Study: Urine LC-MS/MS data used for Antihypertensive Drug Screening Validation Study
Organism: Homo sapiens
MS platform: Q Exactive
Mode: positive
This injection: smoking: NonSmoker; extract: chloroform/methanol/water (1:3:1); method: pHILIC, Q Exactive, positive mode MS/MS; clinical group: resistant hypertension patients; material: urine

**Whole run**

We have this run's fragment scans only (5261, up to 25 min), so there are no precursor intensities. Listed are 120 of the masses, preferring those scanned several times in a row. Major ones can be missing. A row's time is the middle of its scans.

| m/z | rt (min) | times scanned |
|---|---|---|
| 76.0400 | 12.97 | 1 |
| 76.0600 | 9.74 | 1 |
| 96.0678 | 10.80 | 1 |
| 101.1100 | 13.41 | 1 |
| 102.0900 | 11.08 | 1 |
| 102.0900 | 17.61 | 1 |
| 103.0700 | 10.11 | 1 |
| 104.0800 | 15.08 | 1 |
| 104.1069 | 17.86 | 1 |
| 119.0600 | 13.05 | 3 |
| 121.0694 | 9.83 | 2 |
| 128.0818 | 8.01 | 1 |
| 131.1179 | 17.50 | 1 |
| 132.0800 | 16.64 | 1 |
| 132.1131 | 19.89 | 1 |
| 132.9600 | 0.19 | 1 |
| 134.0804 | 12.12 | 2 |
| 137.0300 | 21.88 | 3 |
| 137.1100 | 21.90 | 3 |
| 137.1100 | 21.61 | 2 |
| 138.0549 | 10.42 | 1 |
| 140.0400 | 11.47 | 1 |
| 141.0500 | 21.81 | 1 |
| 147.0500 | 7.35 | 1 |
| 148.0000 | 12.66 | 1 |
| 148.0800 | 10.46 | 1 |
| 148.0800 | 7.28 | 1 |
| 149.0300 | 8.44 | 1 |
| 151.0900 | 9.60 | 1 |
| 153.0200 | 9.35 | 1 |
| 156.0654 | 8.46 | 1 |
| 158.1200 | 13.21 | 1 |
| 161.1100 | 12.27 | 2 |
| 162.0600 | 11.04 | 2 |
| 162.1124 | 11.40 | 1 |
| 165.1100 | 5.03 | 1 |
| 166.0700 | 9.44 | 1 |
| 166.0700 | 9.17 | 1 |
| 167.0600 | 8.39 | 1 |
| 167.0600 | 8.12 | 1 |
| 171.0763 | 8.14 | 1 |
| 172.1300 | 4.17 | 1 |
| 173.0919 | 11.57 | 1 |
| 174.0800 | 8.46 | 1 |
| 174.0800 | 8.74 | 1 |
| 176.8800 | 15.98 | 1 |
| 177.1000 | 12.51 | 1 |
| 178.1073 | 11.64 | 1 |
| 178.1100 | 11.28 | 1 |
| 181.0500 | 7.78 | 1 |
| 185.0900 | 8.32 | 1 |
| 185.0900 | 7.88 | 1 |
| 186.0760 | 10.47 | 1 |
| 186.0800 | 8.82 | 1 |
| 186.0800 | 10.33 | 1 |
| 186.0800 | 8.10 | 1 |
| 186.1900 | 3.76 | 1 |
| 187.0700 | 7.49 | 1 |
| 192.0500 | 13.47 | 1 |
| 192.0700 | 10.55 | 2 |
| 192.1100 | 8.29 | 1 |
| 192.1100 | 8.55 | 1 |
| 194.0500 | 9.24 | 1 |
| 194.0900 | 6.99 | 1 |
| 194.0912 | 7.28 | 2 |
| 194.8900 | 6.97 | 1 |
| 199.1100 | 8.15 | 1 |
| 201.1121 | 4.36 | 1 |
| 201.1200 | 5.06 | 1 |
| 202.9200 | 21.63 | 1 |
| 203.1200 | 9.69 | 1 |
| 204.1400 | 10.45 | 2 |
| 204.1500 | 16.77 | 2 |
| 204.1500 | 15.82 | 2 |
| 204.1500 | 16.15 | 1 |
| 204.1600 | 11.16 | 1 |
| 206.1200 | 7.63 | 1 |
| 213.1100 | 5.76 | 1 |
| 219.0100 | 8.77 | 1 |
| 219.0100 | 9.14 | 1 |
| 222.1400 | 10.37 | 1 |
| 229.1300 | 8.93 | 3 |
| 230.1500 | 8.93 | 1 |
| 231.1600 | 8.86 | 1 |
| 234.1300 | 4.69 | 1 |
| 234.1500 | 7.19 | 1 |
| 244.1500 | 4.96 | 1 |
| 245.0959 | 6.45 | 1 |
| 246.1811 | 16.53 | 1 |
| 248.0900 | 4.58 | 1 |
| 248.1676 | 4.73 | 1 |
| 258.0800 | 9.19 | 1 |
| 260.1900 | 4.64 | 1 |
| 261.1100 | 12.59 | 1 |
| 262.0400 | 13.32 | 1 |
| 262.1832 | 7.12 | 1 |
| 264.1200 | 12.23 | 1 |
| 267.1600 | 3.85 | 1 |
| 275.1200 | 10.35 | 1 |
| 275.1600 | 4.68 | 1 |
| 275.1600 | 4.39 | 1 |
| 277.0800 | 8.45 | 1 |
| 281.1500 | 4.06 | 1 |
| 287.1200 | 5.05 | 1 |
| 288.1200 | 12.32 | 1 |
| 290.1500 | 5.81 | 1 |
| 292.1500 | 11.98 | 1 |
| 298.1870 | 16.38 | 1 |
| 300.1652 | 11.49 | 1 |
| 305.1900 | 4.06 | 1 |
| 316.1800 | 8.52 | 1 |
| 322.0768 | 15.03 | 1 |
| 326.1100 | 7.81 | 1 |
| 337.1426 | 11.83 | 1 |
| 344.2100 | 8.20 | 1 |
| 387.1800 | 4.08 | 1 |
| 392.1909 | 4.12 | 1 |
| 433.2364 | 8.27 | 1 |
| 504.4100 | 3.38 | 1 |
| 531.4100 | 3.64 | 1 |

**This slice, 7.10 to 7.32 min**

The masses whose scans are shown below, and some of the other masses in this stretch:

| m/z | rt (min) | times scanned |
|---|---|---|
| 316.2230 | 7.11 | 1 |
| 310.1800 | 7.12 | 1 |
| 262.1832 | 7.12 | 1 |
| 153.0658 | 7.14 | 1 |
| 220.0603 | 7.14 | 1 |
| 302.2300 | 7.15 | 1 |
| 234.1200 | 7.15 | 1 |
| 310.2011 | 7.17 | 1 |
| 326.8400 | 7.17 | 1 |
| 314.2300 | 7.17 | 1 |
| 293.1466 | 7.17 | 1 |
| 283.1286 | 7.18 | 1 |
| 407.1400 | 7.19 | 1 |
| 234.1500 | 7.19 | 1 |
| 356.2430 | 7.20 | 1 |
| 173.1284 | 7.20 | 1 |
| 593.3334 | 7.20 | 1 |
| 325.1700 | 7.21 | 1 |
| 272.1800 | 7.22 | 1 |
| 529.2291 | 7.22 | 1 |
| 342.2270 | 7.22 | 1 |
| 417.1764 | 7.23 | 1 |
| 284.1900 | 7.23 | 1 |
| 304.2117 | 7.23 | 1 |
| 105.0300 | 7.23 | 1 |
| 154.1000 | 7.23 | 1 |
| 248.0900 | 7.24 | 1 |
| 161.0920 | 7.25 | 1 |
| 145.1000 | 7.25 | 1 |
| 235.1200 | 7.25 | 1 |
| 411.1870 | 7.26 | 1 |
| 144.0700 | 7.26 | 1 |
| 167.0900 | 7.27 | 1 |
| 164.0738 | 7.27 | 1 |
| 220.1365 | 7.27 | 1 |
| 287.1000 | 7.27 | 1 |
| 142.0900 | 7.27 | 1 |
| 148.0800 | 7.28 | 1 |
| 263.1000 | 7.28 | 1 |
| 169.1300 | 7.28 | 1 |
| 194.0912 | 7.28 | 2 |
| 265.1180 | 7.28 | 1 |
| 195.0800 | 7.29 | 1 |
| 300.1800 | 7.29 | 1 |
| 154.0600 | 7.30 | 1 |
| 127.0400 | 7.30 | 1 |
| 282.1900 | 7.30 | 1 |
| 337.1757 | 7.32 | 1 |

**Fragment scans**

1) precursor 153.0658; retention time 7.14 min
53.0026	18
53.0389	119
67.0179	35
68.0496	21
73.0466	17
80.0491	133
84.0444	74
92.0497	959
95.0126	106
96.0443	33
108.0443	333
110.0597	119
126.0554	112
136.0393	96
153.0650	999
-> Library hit: Cn1ccc(=O)c(C(=N)O)c1; C7H8N2O2; [M+H]+. Belongs to Pyridines and derivatives.
Annotated peaks:
m/z 53.0026 C3HO+ loss of C4H8N2O
m/z 53.0389 C4H5+ loss of C3H4N2O2
m/z 67.0179 C4H3O+ loss of C3H6N2O
m/z 68.0496 C4H6N+ loss of C3H3NO2
m/z 80.0491 C5H6N+ loss of C2H3NO2
m/z 84.0444 C4H6NO+ loss of C3H3NO
m/z 92.0497 C6H6N+ loss of CH3NO2
m/z 95.0126 C5H3O2+ loss of C2H6N2
m/z 108.0443 C6H6NO+ loss of CH3NO
m/z 136.0393 C7H6NO2+ loss of NH3
m/z 153.0650 C7H9N2O2+ precursor

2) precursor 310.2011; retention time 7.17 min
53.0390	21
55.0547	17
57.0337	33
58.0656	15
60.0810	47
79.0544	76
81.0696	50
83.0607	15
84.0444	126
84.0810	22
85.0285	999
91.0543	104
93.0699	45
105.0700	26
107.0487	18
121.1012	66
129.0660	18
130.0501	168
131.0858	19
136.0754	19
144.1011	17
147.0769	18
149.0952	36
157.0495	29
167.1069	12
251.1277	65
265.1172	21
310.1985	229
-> [M+H]+ of CAR 10:3, C17H27NO4 (rule-based lipid annotation).
Annotated peaks:
m/z 60.0810 C3H10N+
m/z 79.0544 C6H7+
m/z 81.0696 C6H9+
m/z 84.0444 C4H6NO+
m/z 85.0285 C4H5O2+
m/z 91.0543 C7H7+
m/z 93.0699 C7H9+
m/z 121.1012 C9H13+ loss of C8H15NO4
m/z 130.0501 C5H8NO3+ loss of C12H20O
m/z 251.1277 C14H19O4+ loss of C3H9N
m/z 310.1985 C17H28NO4+ precursor

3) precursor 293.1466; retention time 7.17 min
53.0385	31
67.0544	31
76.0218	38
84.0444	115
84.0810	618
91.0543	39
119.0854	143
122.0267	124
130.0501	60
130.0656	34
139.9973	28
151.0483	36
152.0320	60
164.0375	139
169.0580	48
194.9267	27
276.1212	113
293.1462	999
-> Small ions: 130.0501 C5H8NO3+, 119.0854 C9H11+, 91.0543 C7H7+, 84.0810 C5H10N+, 84.0444 C4H6NO+, 53.0385 C4H5+. Possible markers: 84.0810 (lysine or pipecolate immonium), 84.0444 (glutamate or glutamine fragment).

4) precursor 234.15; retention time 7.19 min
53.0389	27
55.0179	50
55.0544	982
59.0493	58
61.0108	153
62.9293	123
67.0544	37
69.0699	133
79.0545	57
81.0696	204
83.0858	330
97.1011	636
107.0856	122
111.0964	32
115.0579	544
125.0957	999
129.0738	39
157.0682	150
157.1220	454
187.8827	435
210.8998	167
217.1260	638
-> Small ions: 157.1220 C9H17O2+, 125.0957 C8H13O+, 107.0856 C8H11+, 97.1011 C7H13+, 83.0858 C6H11+, 81.0696 C6H9+, 79.0545 C6H7+, 69.0699 C5H9+, 59.0493 C3H7O+, 55.0544 C4H7+, 55.0179 C3H3O+.

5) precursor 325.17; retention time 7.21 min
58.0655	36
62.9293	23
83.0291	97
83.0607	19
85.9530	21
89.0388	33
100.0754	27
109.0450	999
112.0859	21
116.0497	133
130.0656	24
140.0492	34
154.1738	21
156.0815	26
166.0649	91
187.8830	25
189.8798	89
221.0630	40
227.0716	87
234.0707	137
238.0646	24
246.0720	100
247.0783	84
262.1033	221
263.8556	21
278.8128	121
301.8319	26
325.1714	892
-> Formula C20H21FN2O, ion [M+H]+. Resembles Citalopram (CN(C)CCCC1(c2ccc(F)cc2)OCc2cc(C#N)ccc21) but not peak for peak; possibly an isomer. Compound class: Benzene and substituted derivatives.
Annotated peaks:
m/z 58.0655 C3H8N+
m/z 83.0291 C5H4F+
m/z 109.0450 C7H6F+
m/z 140.0492 C10H6N+ loss of C10H16FNO
m/z 166.0649 C12H8N+ loss of C8H14FNO
m/z 262.1033 C18H13FN+
m/z 325.1714 C20H22FN2O+ precursor

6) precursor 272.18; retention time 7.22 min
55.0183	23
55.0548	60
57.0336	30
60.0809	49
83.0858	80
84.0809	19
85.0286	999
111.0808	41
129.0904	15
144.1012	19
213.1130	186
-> Small ions: 83.0858 C6H11+.

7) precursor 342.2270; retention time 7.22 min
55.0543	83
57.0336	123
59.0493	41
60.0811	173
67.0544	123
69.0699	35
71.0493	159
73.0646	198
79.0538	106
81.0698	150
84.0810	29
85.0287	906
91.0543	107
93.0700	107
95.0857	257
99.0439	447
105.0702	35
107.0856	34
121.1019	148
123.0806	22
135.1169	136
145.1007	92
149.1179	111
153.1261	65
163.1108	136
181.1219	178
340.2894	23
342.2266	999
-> Level 3: CAR 11:2;O | C18H31NO5 | [M+H]+. Only the carbons, unsaturation and extra oxygens of the chain are known.
Annotated peaks:
m/z 55.0543 C4H7+
m/z 57.0336 C3H5O+
m/z 59.0493 C3H7O+
m/z 60.0811 C3H10N+
m/z 67.0544 C5H7+
m/z 71.0493 C4H7O+
m/z 73.0646 C4H9O+
m/z 79.0538 C6H7+
m/z 81.0698 C6H9+
m/z 85.0287 C4H5O2+
m/z 91.0543 C7H7+
m/z 93.0700 C7H9+
m/z 95.0857 C7H11+
m/z 99.0439 C5H7O2+
m/z 121.1019 C9H13+
m/z 135.1169 C10H15+
m/z 145.1007 C11H13+
m/z 149.1179 C7H17O3+ loss of C11H15NO2
m/z 163.1108 C11H15O+ loss of C7H17NO4
m/z 181.1219 C11H17O2+ loss of C7H15NO3
m/z 342.2266 C18H32NO5+ precursor

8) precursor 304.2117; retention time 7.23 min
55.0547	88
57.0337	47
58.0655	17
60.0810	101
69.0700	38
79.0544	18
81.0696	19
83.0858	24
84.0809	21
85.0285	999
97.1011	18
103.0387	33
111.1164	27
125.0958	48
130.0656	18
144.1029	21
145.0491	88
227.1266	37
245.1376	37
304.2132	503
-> Lipid: CAR 8:0;O (C15H29NO5, [M+H]+).
Annotated peaks:
m/z 55.0547 C4H7+
m/z 57.0337 C3H5O+
m/z 60.0810 C3H10N+
m/z 85.0285 C4H5O2+
m/z 125.0958 C8H13O+ loss of C7H17NO4
m/z 145.0491 C6H9O4+ loss of C9H21NO
m/z 304.2132 C15H30NO5+ precursor

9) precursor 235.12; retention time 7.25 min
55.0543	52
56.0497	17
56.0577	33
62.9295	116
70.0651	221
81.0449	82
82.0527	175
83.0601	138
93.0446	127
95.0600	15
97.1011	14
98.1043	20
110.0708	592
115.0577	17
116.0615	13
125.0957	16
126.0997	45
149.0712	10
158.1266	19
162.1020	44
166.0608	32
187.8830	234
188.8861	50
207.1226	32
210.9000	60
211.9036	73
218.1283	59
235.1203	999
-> Small ions: 166.0608 C7H8N3O2+, 110.0708 C5H8N3+, 93.0446 C5H5N2+, 83.0601 C4H7N2+, 81.0449 C4H5N2+, 70.0651 C4H8N+, 55.0543 C4H7+. Possible markers: 110.0708 (histidine immonium), 70.0651 (proline immonium).

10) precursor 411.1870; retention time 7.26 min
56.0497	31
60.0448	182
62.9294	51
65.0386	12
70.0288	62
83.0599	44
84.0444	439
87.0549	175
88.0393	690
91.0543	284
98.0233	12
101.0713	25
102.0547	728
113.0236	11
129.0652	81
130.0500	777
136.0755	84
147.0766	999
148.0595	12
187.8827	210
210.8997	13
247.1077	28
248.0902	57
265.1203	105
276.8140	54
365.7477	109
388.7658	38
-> Small ions: 147.0766 C5H11N2O3+, 136.0755 C8H10NO+, 130.0500 C5H8NO3+, 102.0547 C4H8NO2+, 91.0543 C7H7+, 88.0393 C3H6NO2+, 87.0549 C3H7N2O+, 84.0444 C4H6NO+, 70.0288 C3H4NO+, 60.0448 C2H6NO+. Possible markers: 91.0543 (benzyl or tropylium), 84.0444 (glutamate or glutamine fragment).

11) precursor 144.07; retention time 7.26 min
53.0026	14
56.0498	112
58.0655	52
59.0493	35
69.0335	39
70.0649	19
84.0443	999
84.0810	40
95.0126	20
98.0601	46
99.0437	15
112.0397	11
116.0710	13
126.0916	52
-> No confident match or formula.

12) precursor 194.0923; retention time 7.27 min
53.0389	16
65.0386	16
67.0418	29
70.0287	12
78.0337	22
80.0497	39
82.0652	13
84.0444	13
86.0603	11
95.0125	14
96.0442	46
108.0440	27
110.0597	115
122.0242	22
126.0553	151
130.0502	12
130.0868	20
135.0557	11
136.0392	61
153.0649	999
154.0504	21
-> Small ions: 126.0553 C6H8NO2+, 110.0597 C6H8NO+.

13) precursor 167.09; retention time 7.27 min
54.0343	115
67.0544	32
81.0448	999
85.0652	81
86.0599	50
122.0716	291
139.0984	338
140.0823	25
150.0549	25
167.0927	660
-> Unassigned.

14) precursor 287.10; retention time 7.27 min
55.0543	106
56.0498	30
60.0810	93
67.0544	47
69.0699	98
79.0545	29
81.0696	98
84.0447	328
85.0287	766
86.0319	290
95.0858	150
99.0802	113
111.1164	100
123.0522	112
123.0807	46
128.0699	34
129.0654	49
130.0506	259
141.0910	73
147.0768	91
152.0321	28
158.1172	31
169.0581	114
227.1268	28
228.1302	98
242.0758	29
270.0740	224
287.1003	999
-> Small ions: 147.0768 C5H11N2O3+, 141.0910 C8H13O2+, 129.0654 C5H9N2O2+, 123.0807 C8H11O+, 99.0802 C6H11O+, 95.0858 C7H11+, 85.0287 C4H5O2+, 84.0447 C4H6NO+, 81.0696 C6H9+, 69.0699 C5H9+, 67.0544 C5H7+, 60.0810 C3H10N+, 55.0543 C4H7+. Possible markers: 85.0287 (the acylcarnitine marker), 84.0447 (glutamate or glutamine fragment).

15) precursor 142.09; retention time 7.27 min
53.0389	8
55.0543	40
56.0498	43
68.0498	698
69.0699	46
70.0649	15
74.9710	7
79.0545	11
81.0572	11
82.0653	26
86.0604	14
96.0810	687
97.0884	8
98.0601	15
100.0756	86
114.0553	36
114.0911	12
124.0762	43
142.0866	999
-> No confident match or formula.

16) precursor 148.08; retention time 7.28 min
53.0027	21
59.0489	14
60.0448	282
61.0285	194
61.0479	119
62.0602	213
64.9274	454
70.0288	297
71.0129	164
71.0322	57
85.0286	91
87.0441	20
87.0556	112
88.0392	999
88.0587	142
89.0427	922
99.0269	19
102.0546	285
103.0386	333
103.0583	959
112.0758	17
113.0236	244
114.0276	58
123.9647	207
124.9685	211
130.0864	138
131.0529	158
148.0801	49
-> Best ion formula, uncertain: C5H11N2O3+. The selected precursor is its M+1 isotope peak.

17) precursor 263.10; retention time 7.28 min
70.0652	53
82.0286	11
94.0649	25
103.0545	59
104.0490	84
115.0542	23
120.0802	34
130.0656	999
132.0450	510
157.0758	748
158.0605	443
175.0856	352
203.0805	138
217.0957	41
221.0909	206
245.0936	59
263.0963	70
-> Small ions: 104.0490 C7H6N+, 103.0545 C8H7+, 70.0652 C4H8N+.

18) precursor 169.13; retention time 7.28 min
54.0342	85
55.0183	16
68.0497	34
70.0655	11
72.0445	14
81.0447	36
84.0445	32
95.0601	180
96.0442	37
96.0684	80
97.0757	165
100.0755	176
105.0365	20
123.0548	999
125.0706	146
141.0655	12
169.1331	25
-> Small ions: 97.0757 C5H9N2+, 95.0601 C5H7N2+.

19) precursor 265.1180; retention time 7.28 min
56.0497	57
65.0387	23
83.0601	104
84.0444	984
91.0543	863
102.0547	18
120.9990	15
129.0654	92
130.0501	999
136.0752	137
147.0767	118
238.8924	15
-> Level 2: Phenylacetylglutamine | C13H16N2O4 | [M+H]+ | NC(=O)CCC(NC(=O)Cc1ccccc1)C(=O)O. Compound class: Carboxylic acids and derivatives.
Annotated peaks:
m/z 56.0497 C3H6N+
m/z 83.0601 C4H7N2+ loss of C9H10O4
m/z 84.0444 C4H6NO+ loss of C9H11NO3
m/z 91.0543 C7H7+ benzyl/tropylium
m/z 102.0547 C4H8NO2+ loss of C9H9NO2
m/z 129.0654 C5H9N2O2+ loss of C8H8O2
m/z 130.0501 C5H8NO3+ (piece *C(CCC(N)=O)C(=O)O)
m/z 136.0752 C8H10NO+ (piece *NC(=O)Cc1ccccc1)
m/z 147.0767 C5H11N2O3+ (piece *NC(CCC(N)=O)C(=O)O)

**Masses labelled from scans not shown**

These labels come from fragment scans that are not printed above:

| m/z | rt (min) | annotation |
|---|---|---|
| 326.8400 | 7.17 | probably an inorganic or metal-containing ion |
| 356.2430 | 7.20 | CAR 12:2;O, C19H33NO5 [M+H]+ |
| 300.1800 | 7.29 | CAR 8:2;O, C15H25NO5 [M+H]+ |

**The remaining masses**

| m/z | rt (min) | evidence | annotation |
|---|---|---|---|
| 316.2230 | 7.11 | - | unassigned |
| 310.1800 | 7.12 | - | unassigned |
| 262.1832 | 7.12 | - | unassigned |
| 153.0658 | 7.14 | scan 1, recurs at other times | putatively Cn1ccc(=O)c(C(=N)O)c1, C7H8N2O2 [M+H]+ (perhaps background, or a peak's tail) |
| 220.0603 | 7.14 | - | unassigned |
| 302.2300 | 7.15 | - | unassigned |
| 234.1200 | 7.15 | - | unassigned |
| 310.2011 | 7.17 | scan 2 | CAR 10:3, C17H27NO4 [M+H]+ |
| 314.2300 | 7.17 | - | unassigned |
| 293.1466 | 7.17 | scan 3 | unassigned |
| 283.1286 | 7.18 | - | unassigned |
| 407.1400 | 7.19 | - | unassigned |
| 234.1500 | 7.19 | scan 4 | unassigned |
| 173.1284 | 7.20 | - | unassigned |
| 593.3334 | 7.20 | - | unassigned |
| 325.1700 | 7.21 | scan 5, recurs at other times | tentatively Citalopram or an isomer, C20H21FN2O [M+H]+ (perhaps background, or a peak's tail) |
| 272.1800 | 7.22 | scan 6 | unassigned |
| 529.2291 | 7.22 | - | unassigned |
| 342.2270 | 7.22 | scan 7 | CAR 11:2;O, C18H31NO5 [M+H]+ |
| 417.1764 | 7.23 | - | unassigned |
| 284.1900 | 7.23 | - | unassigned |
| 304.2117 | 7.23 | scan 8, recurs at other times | CAR 8:0;O, C15H29NO5 [M+H]+ (perhaps background, or a peak's tail) |
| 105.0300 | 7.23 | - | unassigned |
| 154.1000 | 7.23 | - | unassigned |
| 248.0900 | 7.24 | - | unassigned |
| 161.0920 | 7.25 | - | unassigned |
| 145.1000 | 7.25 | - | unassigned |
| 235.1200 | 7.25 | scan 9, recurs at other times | unassigned (perhaps background, or a peak's tail) |
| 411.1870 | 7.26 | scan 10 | unassigned |
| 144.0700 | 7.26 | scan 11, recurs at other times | unassigned (perhaps background, or a peak's tail) |
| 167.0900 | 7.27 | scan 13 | unassigned |
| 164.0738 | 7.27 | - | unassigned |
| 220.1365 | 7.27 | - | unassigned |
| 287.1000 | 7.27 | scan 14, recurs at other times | unassigned (perhaps background, or a peak's tail) |
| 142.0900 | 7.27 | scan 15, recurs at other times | unassigned (perhaps background, or a peak's tail) |
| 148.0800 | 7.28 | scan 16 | perhaps an isotope peak of C5H11N2O3+ |
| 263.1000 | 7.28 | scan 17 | unassigned |
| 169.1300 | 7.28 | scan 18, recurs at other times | unassigned (perhaps background, or a peak's tail) |
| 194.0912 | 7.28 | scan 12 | unassigned |
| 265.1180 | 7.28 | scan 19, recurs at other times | putatively Phenylacetylglutamine, C13H16N2O4 [M+H]+ (perhaps background, or a peak's tail) |
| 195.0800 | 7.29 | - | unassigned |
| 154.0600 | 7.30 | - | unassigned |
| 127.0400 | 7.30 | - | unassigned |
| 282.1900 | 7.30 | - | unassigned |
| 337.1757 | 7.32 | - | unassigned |